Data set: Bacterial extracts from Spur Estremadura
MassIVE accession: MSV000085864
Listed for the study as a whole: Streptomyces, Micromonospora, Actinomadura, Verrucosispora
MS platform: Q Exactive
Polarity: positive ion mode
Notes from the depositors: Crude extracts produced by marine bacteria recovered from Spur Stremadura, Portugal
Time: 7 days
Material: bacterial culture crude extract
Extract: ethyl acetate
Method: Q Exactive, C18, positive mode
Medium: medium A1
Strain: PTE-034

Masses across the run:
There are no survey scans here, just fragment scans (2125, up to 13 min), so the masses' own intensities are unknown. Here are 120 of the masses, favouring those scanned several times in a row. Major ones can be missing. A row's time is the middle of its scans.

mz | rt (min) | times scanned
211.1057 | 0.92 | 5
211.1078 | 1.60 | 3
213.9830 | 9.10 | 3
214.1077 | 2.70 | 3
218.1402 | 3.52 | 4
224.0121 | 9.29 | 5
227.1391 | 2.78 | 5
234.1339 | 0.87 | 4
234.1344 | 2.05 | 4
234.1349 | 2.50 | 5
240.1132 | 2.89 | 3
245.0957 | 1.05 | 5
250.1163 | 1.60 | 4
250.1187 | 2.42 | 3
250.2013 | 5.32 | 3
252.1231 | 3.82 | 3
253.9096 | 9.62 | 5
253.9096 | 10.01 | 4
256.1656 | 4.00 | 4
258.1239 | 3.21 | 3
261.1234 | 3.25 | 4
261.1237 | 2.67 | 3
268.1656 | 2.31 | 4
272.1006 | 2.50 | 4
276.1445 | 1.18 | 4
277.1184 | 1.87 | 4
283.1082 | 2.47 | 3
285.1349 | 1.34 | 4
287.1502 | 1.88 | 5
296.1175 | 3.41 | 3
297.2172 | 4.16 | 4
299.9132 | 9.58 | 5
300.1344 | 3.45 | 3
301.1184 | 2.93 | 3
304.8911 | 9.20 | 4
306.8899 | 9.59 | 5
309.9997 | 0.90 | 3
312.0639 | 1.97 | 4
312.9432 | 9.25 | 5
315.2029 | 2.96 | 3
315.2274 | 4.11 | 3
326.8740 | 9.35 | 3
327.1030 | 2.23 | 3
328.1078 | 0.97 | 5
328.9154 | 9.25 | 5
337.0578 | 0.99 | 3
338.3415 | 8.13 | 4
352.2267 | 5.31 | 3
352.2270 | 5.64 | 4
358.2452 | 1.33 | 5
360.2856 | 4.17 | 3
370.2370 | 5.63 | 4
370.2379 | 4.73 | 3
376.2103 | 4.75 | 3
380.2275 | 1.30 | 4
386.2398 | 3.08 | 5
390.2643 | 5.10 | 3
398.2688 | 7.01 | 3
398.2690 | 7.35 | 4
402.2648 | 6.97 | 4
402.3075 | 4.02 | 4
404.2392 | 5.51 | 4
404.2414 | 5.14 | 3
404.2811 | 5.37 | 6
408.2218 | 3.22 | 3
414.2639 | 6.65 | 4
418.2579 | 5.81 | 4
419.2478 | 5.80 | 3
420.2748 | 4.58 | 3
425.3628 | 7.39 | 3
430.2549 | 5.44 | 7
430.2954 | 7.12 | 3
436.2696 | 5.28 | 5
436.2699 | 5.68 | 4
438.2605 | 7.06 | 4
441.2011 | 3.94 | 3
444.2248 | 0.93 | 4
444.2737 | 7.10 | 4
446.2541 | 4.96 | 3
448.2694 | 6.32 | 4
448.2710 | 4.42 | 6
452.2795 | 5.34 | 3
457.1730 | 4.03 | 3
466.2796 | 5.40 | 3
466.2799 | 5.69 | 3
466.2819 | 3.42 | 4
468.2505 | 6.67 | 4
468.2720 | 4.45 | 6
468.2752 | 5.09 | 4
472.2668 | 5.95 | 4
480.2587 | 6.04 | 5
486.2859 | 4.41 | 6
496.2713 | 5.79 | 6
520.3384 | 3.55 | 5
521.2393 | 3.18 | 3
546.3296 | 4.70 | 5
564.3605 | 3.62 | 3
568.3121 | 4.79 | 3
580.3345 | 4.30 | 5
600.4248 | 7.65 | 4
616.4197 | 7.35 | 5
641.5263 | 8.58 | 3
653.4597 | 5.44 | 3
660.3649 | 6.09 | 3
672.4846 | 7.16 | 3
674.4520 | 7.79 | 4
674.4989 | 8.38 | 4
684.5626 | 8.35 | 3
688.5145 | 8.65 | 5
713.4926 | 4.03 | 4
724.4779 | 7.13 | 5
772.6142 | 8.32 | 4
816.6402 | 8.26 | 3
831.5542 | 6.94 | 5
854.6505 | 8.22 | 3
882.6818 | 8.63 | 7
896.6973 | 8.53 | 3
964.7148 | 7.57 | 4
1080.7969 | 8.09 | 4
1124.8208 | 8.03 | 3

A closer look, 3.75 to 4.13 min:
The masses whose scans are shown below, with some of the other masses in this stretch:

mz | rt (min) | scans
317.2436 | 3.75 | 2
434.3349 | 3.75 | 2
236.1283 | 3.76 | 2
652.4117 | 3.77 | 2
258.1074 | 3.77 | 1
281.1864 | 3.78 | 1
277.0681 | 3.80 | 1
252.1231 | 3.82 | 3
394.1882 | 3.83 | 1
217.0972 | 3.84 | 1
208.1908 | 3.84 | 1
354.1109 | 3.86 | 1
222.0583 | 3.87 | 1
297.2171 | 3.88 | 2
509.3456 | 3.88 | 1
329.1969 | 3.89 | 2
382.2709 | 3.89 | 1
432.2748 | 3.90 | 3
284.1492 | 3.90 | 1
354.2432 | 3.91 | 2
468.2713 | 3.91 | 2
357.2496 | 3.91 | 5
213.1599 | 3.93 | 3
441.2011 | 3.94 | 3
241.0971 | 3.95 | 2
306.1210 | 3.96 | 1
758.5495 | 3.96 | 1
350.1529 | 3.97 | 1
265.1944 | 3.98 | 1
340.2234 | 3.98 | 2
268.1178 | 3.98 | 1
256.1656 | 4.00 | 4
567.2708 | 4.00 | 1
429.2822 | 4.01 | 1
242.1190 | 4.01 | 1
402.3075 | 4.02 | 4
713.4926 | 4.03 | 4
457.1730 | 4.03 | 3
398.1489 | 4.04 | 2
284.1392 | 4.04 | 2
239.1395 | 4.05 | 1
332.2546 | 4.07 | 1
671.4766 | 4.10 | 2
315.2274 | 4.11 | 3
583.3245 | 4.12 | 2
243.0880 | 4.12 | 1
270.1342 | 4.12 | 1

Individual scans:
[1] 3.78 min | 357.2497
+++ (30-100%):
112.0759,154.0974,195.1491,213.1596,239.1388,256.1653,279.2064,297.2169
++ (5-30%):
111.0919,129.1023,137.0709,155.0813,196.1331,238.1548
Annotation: Best ion formula, uncertain: C17H33N4O4+. Confidence 0.83.
Peak assignments: 297.2169: C16H29N2O3+ loss of CH4N2O; 279.2064: C16H27N2O2+ loss of CH6N2O2; 256.1653: C12H22N3O3+ loss of C5H11NO; 239.1388: C12H19N2O3+ loss of C5H14N2O; 238.1548: C12H20N3O2+ loss of C5H13NO2; 213.1596: C11H21N2O2+ loss of C6H12N2O2; 196.1331: C11H18NO2+ loss of C6H15N3O2; 195.1491: C11H19N2O+ loss of C6H14N2O3; 155.0813: C7H11N2O2+; 154.0974: C7H12N3O+; 137.0709: C7H9N2O+; 129.1023: C6H13N2O+; 112.0759: C6H10NO+; 111.0919: C6H11N2+

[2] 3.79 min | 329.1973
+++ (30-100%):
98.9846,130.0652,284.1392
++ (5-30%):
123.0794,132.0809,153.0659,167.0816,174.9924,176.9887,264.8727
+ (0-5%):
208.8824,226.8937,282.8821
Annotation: Precursor loses C2H7N to 284.1392. Fragments with one fitting formula: 132.0809 C9H10N+, 130.0652 C9H8N+. Commonly read as 130.0652 (indole methylene), though other structures fit.

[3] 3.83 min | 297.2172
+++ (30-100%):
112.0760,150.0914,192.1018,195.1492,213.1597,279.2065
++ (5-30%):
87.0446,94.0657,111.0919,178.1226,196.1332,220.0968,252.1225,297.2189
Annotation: Composition C16H29N2O3+; not identified further. A better scan would help confirm this. Confidence 0.94.
Peak assignments: 297.2189: C16H29N2O3+ precursor; 279.2065: C16H27N2O2+ loss of H2O; 213.1597: C11H21N2O2+ loss of C5H8O; 196.1332: C11H18NO2+ loss of C5H11NO; 195.1492: C11H19N2O+ loss of C5H10O2; 178.1226: C11H16NO+ loss of C5H13NO2; 150.0914: C9H12NO+ loss of C7H17NO2; 112.0760: C6H10NO+ loss of C10H19NO2; 111.0919: C6H11N2+ loss of C10H18O3; 94.0657: C6H8N+; 87.0446: C4H7O2+

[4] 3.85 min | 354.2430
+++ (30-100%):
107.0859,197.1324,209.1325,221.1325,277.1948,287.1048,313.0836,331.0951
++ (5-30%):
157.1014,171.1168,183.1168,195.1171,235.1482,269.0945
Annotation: Ion C23H32NO2+, likely [M+H]+ of C23H31NO2; structure open. Confidence 0.83.
Peak assignments: 277.1948: C21H25+ loss of C2H7NO2; 235.1482: C18H19+ loss of C5H13NO2; 221.1325: C17H17+ loss of C6H15NO2; 209.1325: C16H17+ loss of C7H15NO2; 197.1324: C15H17+ loss of C8H15NO2; 195.1171: C15H15+ loss of C8H17NO2; 183.1168: C14H15+ loss of C9H17NO2; 171.1168: C13H15+ loss of C10H17NO2; 157.1014: C12H13+ loss of C11H19NO2; 107.0859: C8H11+

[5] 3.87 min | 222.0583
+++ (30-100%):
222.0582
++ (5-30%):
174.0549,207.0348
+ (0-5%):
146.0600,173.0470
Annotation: Ion C11H12NO2S+, likely [M+H]+ of C11H11NO2S; structure open. Confidence 0.98.
Peak assignments: 222.0582: C11H12NO2S+ precursor; 207.0348: C10H9NO2S+•; 174.0549: C10H8NO2+ loss of CH4S; 146.0600: C9H8NO+ loss of C2H4OS

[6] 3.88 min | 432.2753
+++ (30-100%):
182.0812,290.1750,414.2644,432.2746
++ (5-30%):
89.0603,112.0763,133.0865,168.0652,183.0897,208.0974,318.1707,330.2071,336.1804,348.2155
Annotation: Ion C25H38NO5+, likely [M+H]+ of C25H37NO5; structure open. Confidence 0.91.
Peak assignments: 432.2746: C25H38NO5+ precursor; 414.2644: C25H36NO4+ loss of H2O; 348.2155: C20H30NO4+ loss of C5H8O; 336.1804: C18H26NO5+ loss of C7H12; 330.2071: C20H28NO3+ loss of C5H10O2; 318.1707: C18H24NO4+ loss of C7H14O; 290.1750: C17H24NO3+ loss of C8H14O2; 208.0974: C11H14NO3+; 182.0812: C9H12NO3+; 168.0652: C8H10NO3+; 112.0763: C6H10NO+

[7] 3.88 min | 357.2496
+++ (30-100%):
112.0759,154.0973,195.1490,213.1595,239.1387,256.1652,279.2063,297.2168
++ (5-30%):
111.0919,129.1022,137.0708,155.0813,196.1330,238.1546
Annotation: Best ion formula, uncertain: C17H33N4O4+. Confidence 0.83.
Peak assignments: 297.2168: C16H29N2O3+ loss of CH4N2O; 279.2063: C16H27N2O2+ loss of CH6N2O2; 256.1652: C12H22N3O3+ loss of C5H11NO; 239.1387: C12H19N2O3+ loss of C5H14N2O; 238.1546: C12H20N3O2+ loss of C5H13NO2; 213.1595: C11H21N2O2+ loss of C6H12N2O2; 196.1330: C11H18NO2+ loss of C6H15N3O2; 195.1490: C11H19N2O+ loss of C6H14N2O3; 155.0813: C7H11N2O2+; 154.0973: C7H12N3O+; 137.0708: C7H9N2O+; 129.1022: C6H13N2O+; 112.0759: C6H10NO+; 111.0919: C6H11N2+

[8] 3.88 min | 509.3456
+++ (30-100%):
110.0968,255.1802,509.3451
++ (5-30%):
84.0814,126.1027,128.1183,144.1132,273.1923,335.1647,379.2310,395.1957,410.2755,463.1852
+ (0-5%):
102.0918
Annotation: Best ion formula, uncertain: C25H45N6O5+. A better scan would help confirm this. Confidence 0.75.
Peak assignments: 509.3451: C25H45N6O5+ precursor; 410.2755: C20H36N5O4+ loss of C5H9NO; 273.1923: C12H25N4O3+; 144.1132: C6H14N3O+; 128.1183: C6H14N3+; 126.1027: C6H12N3+; 110.0968: C7H12N+; 102.0918: C5H12NO+; 84.0814: C5H10N+

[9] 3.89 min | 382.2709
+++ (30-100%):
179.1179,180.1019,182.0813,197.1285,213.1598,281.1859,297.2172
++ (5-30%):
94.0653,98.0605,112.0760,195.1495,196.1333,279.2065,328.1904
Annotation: Ion C20H36N3O4+, likely [M+H]+ of C20H35N3O4; structure open. Confidence 0.82.
Possible structures for C20H35N3O4 [M+H]+ (probability): CCN(CC)C(=O)C1CCCC(NC(=O)C2CCOCC2)CN(C)C(=O)C1, p=0.09; CC(=O)N1CCN(CCC2CN(C(=O)C(C)(C)C)CCC2CC(=O)O)CC1, p=0.07; none of these, p=0.84
Peak assignments: 297.2172: C16H29N2O3+ loss of C4H7NO; 281.1859: C15H25N2O3+ loss of C5H11NO; 279.2065: C16H27N2O2+ loss of C4H9NO2; 213.1598: C11H21N2O2+ loss of C9H15NO2; 197.1285: C10H17N2O2+ loss of C10H19NO2; 196.1333: C11H18NO2+ loss of C9H18N2O2; 195.1495: C11H19N2O+ loss of C9H17NO3; 182.0813: C9H12NO3+; 180.1019: C10H14NO2+; 179.1179: C10H15N2O+; 112.0760: C6H10NO+; 98.0605: C5H8NO+; 94.0653: C6H8N+

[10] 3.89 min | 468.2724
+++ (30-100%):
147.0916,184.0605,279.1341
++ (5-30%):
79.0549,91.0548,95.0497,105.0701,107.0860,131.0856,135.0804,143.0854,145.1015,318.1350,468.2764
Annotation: Fragments with one fitting formula: 147.0916 C9H11N2+, 145.1015 C11H13+, 143.0854 C11H11+, 131.0856 C10H11+, 107.0860 C8H11+, 105.0701 C8H9+, 95.0497 C6H7O+, 91.0548 C7H7+, 79.0549 C6H7+.

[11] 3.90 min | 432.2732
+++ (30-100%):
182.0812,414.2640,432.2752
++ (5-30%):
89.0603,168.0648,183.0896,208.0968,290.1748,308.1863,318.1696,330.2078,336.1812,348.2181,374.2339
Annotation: Ion C25H38NO5+, likely [M+H]+ of C25H37NO5; structure open. Confidence 0.91.
Peak assignments: 432.2752: C25H38NO5+ precursor; 414.2640: C25H36NO4+ loss of H2O; 374.2339: C22H32NO4+ loss of C3H6O; 348.2181: C20H30NO4+ loss of C5H8O; 336.1812: C18H26NO5+ loss of C7H12; 330.2078: C20H28NO3+ loss of C5H10O2; 318.1696: C18H24NO4+ loss of C7H14O; 308.1863: C17H26NO4+ loss of C8H12O; 290.1748: C17H24NO3+ loss of C8H14O2; 208.0968: C11H14NO3+; 182.0812: C9H12NO3+; 168.0648: C8H10NO3+

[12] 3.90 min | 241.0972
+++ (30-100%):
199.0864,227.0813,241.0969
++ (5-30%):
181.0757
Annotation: Ion C14H13N2O2+, likely [M+H]+ of C14H12N2O2; structure open. Confidence 1.00.
Possible structures for C14H12N2O2 [M+H]+ (probability): COC(=O)c1cc2c([nH]c3ccccc32)c(C)n1, p=0.16; none of these, p=0.84
Peak assignments: 241.0969: C14H13N2O2+ precursor; 227.0813: C13H11N2O2+ loss of CH2; 199.0864: C12H11N2O+ loss of C2H2O; 181.0757: C12H9N2+ loss of C2H4O2

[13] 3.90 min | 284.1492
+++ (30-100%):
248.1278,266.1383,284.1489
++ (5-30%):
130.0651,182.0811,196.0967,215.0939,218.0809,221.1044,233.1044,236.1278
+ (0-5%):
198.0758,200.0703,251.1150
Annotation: Ion C14H22NO5+, likely [M+H]+ of C14H21NO5; structure open. Confidence 0.97.
Peak assignments: 284.1489: C14H22NO5+ precursor; 266.1383: C14H20NO4+ loss of H2O; 248.1278: C14H18NO3+ loss of 2 H2O; 236.1278: C13H18NO3+ loss of CH4O2; 233.1044: C13H15NO3+•; 218.0809: C12H12NO3+; 215.0939: C13H13NO2+•; 196.0967: C10H14NO3+ loss of C4H8O2; 182.0811: C9H12NO3+ loss of C5H10O2; 130.0651: C9H8N+

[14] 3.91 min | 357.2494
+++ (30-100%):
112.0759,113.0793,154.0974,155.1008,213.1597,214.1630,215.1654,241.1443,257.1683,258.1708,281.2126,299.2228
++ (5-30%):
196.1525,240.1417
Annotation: Ion C17H33N4O4+, likely [M+H]+ of C17H32N4O4; structure open. A better scan would help confirm this. Confidence 0.70.
Peak assignments: 258.1708: C13H24NO4+ loss of C4H9N3; 215.1654: C12H23O3+ loss of C5H10N4O; 213.1597: C11H21N2O2+ loss of C6H12N2O2; 154.0974: C7H12N3O+; 112.0759: C6H10NO+

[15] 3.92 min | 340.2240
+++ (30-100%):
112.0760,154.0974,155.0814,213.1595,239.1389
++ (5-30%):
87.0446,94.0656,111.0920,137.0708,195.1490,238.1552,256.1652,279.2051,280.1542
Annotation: Ion C17H30N3O4+, likely [M+H]+ of C17H29N3O4; structure open. Confidence 0.85.
Peak assignments: 280.1542: C15H22NO4+ loss of C2H8N2; 256.1652: C12H22N3O3+ loss of C5H8O; 239.1389: C12H19N2O3+ loss of C5H11NO; 238.1552: C12H20N3O2+ loss of C5H10O2; 213.1595: C11H21N2O2+ loss of C6H9NO2; 195.1490: C11H19N2O+ loss of C6H11NO3; 155.0814: C7H11N2O2+ loss of C10H19NO2; 154.0974: C7H12N3O+ loss of C10H18O3; 137.0708: C7H9N2O+; 112.0760: C6H10NO+; 111.0920: C6H11N2+; 94.0656: C6H8N+; 87.0446: C4H7O2+

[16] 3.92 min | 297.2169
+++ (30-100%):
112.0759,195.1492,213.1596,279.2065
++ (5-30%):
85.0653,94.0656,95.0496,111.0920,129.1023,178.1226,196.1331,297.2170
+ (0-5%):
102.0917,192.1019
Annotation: Composition C16H29N2O3+; not identified further. Confidence 0.99.
Peak assignments: 297.2170: C16H29N2O3+ precursor; 279.2065: C16H27N2O2+ loss of H2O; 213.1596: C11H21N2O2+ loss of C5H8O; 196.1331: C11H18NO2+ loss of C5H11NO; 195.1492: C11H19N2O+ loss of C5H10O2; 178.1226: C11H16NO+ loss of C5H13NO2; 129.1023: C6H13N2O+ loss of C10H16O2; 112.0759: C6H10NO+ loss of C10H19NO2; 111.0920: C6H11N2+ loss of C10H18O3; 95.0496: C6H7O+; 94.0656: C6H8N+; 85.0653: C5H9O+

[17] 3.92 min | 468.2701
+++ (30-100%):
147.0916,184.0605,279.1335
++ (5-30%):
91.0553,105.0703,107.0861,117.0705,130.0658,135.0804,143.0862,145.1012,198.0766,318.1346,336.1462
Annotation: Tentative formulas, best first: C23H38N3O7+, score 0.55. If right, neutral C23H37N3O7, [M+H]+. If C23H38N3O7+: assigned product ions: 336.1462 C17H22NO6+, 279.1335 C14H19N2O4+, 198.0766 C9H12NO4+, 184.0605 C8H10NO4+, 147.0916 C9H11N2+, 145.1012 C11H13+, 143.0862 C11H11+, 135.0804 C9H11O+, 130.0658 C9H8N+, 117.0705 C9H9+, 107.0861 C8H11+, 105.0703 C8H9+, 91.0553 C7H7+.

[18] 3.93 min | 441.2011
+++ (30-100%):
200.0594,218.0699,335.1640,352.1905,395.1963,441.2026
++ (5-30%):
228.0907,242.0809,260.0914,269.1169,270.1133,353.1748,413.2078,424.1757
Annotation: Tentative formulas, best first: C24H29N2O6+, score 0.59; C16H33N4O8S+, score 0.33. If right, neutral C24H28N2O6, [M+H]+. If C24H29N2O6+: assigned product ions: 424.1757 C24H26NO6+, 413.2078 C23H29N2O5+, 395.1963 C23H27N2O4+, 353.1748 C22H25O4+, 352.1905 C22H26NO3+, 335.1640 C22H23O3+, 270.1133 C16H16NO3+, 269.1169 C17H17O3+, 260.0914 C14H14NO4+, 242.0809 C14H12NO3+. Precursor loses NH3 to 424.1757, CO to 413.2078, CH2O2 to 395.1963.

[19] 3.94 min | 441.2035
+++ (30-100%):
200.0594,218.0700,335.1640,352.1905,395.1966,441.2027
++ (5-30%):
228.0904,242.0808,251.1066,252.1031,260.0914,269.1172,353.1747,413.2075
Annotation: Tentative formulas, best first: C24H29N2O6+, score 0.81; C16H33N4O8S+, score 0.08. If right, neutral C24H28N2O6, [M+H]+. If C24H29N2O6+: assigned ions: 413.2075 C23H29N2O5+, 395.1966 C23H27N2O4+, 353.1747 C22H25O4+, 352.1905 C22H26NO3+, 335.1640 C22H23O3+, 269.1172 C17H17O3+, 260.0914 C14H14NO4+, 252.1031 C16H14NO2+, 251.1066 C17H15O2+, 242.0808 C14H12NO3+. Precursor loses CO to 413.2075, CH2O2 to 395.1966.

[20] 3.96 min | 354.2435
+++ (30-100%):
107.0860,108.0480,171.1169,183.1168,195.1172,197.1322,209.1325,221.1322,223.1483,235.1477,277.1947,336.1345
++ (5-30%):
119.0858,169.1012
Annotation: Ion C23H32NO2+, likely [M+H]+ of C23H31NO2; structure open. Confidence 0.86.
Peak assignments: 277.1947: C21H25+ loss of C2H7NO2; 235.1477: C18H19+ loss of C5H13NO2; 223.1483: C17H19+ loss of C6H13NO2; 221.1322: C17H17+ loss of C6H15NO2; 209.1325: C16H17+ loss of C7H15NO2; 197.1322: C15H17+ loss of C8H15NO2; 195.1172: C15H15+ loss of C8H17NO2; 183.1168: C14H15+ loss of C9H17NO2; 171.1169: C13H15+ loss of C10H17NO2; 169.1012: C13H13+ loss of C10H19NO2; 119.0858: C9H11+; 107.0860: C8H11+

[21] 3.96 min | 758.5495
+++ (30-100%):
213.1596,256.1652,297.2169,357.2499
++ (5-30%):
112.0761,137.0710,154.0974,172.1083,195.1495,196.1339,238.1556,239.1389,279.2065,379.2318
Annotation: Fragments with one fitting formula: 154.0974 C7H12N3O+, 112.0761 C6H10NO+.

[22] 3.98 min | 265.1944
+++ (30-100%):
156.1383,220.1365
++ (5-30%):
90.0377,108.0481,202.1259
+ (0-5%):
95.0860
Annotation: Tentative formulas, best first: C12H29N2O2S+, score 0.70. If right, neutral C12H28N2O2S, [M+H]+. If C12H29N2O2S+: fragment formulas: 220.1365 C10H22NO2S+, 202.1259 C10H20NOS+, 156.1383 C9H18NO+, 108.0481 C3H10NOS+, 95.0860 C7H11+, 90.0377 C3H8NS+. Precursor loses C2H7N to 220.1365.

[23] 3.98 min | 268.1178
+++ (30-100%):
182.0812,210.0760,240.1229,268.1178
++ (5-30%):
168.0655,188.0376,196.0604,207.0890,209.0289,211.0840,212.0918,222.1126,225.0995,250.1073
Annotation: Ion C13H18NO5+, likely [M+H]+ of C13H17NO5; structure open. Confidence 0.87.
Peak assignments: 268.1178: C13H18NO5+ precursor; 250.1073: C13H16NO4+ loss of H2O; 240.1229: C12H18NO4+ loss of CO; 225.0995: C11H15NO4+•; 222.1126: C12H16NO3+ loss of CH2O2; 212.0918: C10H14NO4+ loss of C3H4O; 211.0840: C10H13NO4+•; 210.0760: C10H12NO4+ loss of C3H6O; 196.0604: C9H10NO4+ loss of C4H8O; 182.0812: C9H12NO3+ loss of C4H6O2; 168.0655: C8H10NO3+ loss of C5H8O2

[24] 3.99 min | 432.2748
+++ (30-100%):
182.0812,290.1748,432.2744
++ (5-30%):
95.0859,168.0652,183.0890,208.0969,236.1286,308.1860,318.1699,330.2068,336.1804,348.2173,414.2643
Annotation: Ion C25H38NO5+, likely [M+H]+ of C25H37NO5; structure open. Confidence 0.93.
Peak assignments: 432.2744: C25H38NO5+ precursor; 414.2643: C25H36NO4+ loss of H2O; 348.2173: C20H30NO4+ loss of C5H8O; 336.1804: C18H26NO5+ loss of C7H12; 330.2068: C20H28NO3+ loss of C5H10O2; 318.1699: C18H24NO4+ loss of C7H14O; 308.1860: C17H26NO4+ loss of C8H12O; 290.1748: C17H24NO3+ loss of C8H14O2; 236.1286: C13H18NO3+ loss of C12H20O2; 208.0969: C11H14NO3+; 182.0812: C9H12NO3+; 168.0652: C8H10NO3+; 95.0859: C7H11+

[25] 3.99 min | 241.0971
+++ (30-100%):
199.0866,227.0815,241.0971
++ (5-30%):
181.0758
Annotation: Ion C14H13N2O2+, likely [M+H]+ of C14H12N2O2; structure open. Confidence 1.00.
Possible structures for C14H12N2O2 [M+H]+ (probability): COC(=O)c1cc2c([nH]c3ccccc32)c(C)n1, p=0.16; none of these, p=0.84
Peak assignments: 241.0971: C14H13N2O2+ precursor; 227.0815: C13H11N2O2+ loss of CH2; 199.0866: C12H11N2O+ loss of C2H2O; 181.0758: C12H9N2+ loss of C2H4O2

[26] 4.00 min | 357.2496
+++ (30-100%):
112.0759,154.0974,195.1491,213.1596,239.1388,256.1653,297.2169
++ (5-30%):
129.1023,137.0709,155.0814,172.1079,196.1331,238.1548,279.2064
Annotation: Best ion formula, uncertain: C17H33N4O4+. Confidence 0.83.
Peak assignments: 297.2169: C16H29N2O3+ loss of CH4N2O; 279.2064: C16H27N2O2+ loss of CH6N2O2; 256.1653: C12H22N3O3+ loss of C5H11NO; 239.1388: C12H19N2O3+ loss of C5H14N2O; 238.1548: C12H20N3O2+ loss of C5H13NO2; 213.1596: C11H21N2O2+ loss of C6H12N2O2; 196.1331: C11H18NO2+ loss of C6H15N3O2; 195.1491: C11H19N2O+ loss of C6H14N2O3; 172.1079: C7H14N3O2+ loss of C10H19NO2; 155.0814: C7H11N2O2+; 154.0974: C7H12N3O+; 137.0709: C7H9N2O+; 129.1023: C6H13N2O+; 112.0759: C6H10NO+

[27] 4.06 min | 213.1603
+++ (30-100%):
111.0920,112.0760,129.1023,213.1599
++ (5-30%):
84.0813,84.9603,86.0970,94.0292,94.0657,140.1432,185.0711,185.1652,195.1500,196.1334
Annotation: Composition C11H21N2O2+; not identified further. Confidence 0.99.
Peak assignments: 213.1599: C11H21N2O2+ precursor; 196.1334: C11H18NO2+ loss of NH3; 195.1500: C11H19N2O+ loss of H2O; 185.1652: C10H21N2O+ loss of CO; 140.1432: C9H18N+ loss of C2H3NO2; 129.1023: C6H13N2O+ loss of C5H8O; 112.0760: C6H10NO+ loss of C5H11NO; 111.0920: C6H11N2+ loss of C5H10O2; 94.0657: C6H8N+ loss of C5H13NO2; 94.0292: C5H4NO+; 86.0970: C5H12N+ loss of C6H9NO2; 84.0813: C5H10N+ loss of C6H11NO2

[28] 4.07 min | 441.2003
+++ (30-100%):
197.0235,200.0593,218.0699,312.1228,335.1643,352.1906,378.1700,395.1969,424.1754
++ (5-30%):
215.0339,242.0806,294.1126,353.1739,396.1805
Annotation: Tentative formulas, best first: C24H29N2O6+, score 0.35. Precursor loses NH3 to 424.1754, CH3NO to 396.1805, CH2O2 to 395.1969.

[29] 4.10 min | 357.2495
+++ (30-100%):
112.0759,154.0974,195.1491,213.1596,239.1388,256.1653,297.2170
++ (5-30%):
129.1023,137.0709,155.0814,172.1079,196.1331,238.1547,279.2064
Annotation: Best ion formula, uncertain: C17H33N4O4+. Confidence 0.83.
Peak assignments: 297.2170: C16H29N2O3+ loss of CH4N2O; 279.2064: C16H27N2O2+ loss of CH6N2O2; 256.1653: C12H22N3O3+ loss of C5H11NO; 239.1388: C12H19N2O3+ loss of C5H14N2O; 238.1547: C12H20N3O2+ loss of C5H13NO2; 213.1596: C11H21N2O2+ loss of C6H12N2O2; 196.1331: C11H18NO2+ loss of C6H15N3O2; 195.1491: C11H19N2O+ loss of C6H14N2O3; 172.1079: C7H14N3O2+ loss of C10H19NO2; 155.0814: C7H11N2O2+; 154.0974: C7H12N3O+; 137.0709: C7H9N2O+; 129.1023: C6H13N2O+; 112.0759: C6H10NO+

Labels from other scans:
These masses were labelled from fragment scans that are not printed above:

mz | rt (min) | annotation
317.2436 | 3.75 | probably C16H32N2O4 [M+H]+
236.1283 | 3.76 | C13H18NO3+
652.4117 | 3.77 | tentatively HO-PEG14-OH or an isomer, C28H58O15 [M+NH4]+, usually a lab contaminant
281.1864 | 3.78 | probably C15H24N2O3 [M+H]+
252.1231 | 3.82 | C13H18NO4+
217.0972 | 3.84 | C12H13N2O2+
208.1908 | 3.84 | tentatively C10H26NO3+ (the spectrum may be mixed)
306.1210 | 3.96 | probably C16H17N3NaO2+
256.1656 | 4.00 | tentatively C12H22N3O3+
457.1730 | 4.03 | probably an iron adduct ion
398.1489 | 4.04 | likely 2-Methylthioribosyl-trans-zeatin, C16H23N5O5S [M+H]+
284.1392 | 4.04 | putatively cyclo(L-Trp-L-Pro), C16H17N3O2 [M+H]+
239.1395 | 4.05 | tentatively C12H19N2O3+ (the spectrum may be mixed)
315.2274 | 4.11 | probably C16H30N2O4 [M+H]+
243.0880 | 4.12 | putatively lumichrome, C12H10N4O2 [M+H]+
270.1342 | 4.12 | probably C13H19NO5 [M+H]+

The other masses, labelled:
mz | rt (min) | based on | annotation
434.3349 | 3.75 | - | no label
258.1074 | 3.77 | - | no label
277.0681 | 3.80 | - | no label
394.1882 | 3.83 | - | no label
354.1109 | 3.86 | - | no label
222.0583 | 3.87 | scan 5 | probably C11H11NO2S [M+H]+
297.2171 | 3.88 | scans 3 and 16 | probably C16H29N2O3+
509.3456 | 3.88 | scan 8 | tentatively C25H45N6O5+
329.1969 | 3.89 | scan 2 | no label
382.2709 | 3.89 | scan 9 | probably C20H35N3O4 [M+H]+
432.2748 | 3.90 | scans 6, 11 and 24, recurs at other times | probably C25H37NO5 [M+H]+ (perhaps background, or a peak's tail)
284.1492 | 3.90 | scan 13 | probably C14H21NO5 [M+H]+
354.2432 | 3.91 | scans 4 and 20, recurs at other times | probably C23H31NO2 [M+H]+ (perhaps background, or a peak's tail)
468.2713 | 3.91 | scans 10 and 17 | no label
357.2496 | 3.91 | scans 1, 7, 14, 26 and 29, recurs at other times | probably C17H32N4O4 [M+H]+ (perhaps background, or a peak's tail)
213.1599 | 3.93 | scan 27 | C11H21N2O2+
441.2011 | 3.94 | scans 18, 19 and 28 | no label
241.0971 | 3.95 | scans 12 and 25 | probably C14H12N2O2 [M+H]+
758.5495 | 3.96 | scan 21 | no label
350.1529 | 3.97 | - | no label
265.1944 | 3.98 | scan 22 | no label
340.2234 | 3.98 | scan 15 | probably C17H29N3O4 [M+H]+
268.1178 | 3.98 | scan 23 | probably C13H17NO5 [M+H]+
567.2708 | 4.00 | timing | probably [2M+H]+ of the molecule that gives 284.1392 (putatively cyclo(L-Trp-L-Pro))
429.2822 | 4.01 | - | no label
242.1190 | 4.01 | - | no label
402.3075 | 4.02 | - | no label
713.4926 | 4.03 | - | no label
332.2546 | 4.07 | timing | probably [M+NH4]+ of the molecule that gives 315.2274 (C16H30N2O4)
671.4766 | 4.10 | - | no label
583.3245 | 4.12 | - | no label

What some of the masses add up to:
- At 4.04 min, 2 masses probably come from one molecule, putatively cyclo(L-Trp-L-Pro) (C16H17N3O2): 284.1392 [M+H]+ and 567.2708 [2M+H]+.
- At 4.11 min, 2 masses probably come from one molecule, C16H30N2O4: 315.2274 [M+H]+ and 332.2546 [M+NH4]+.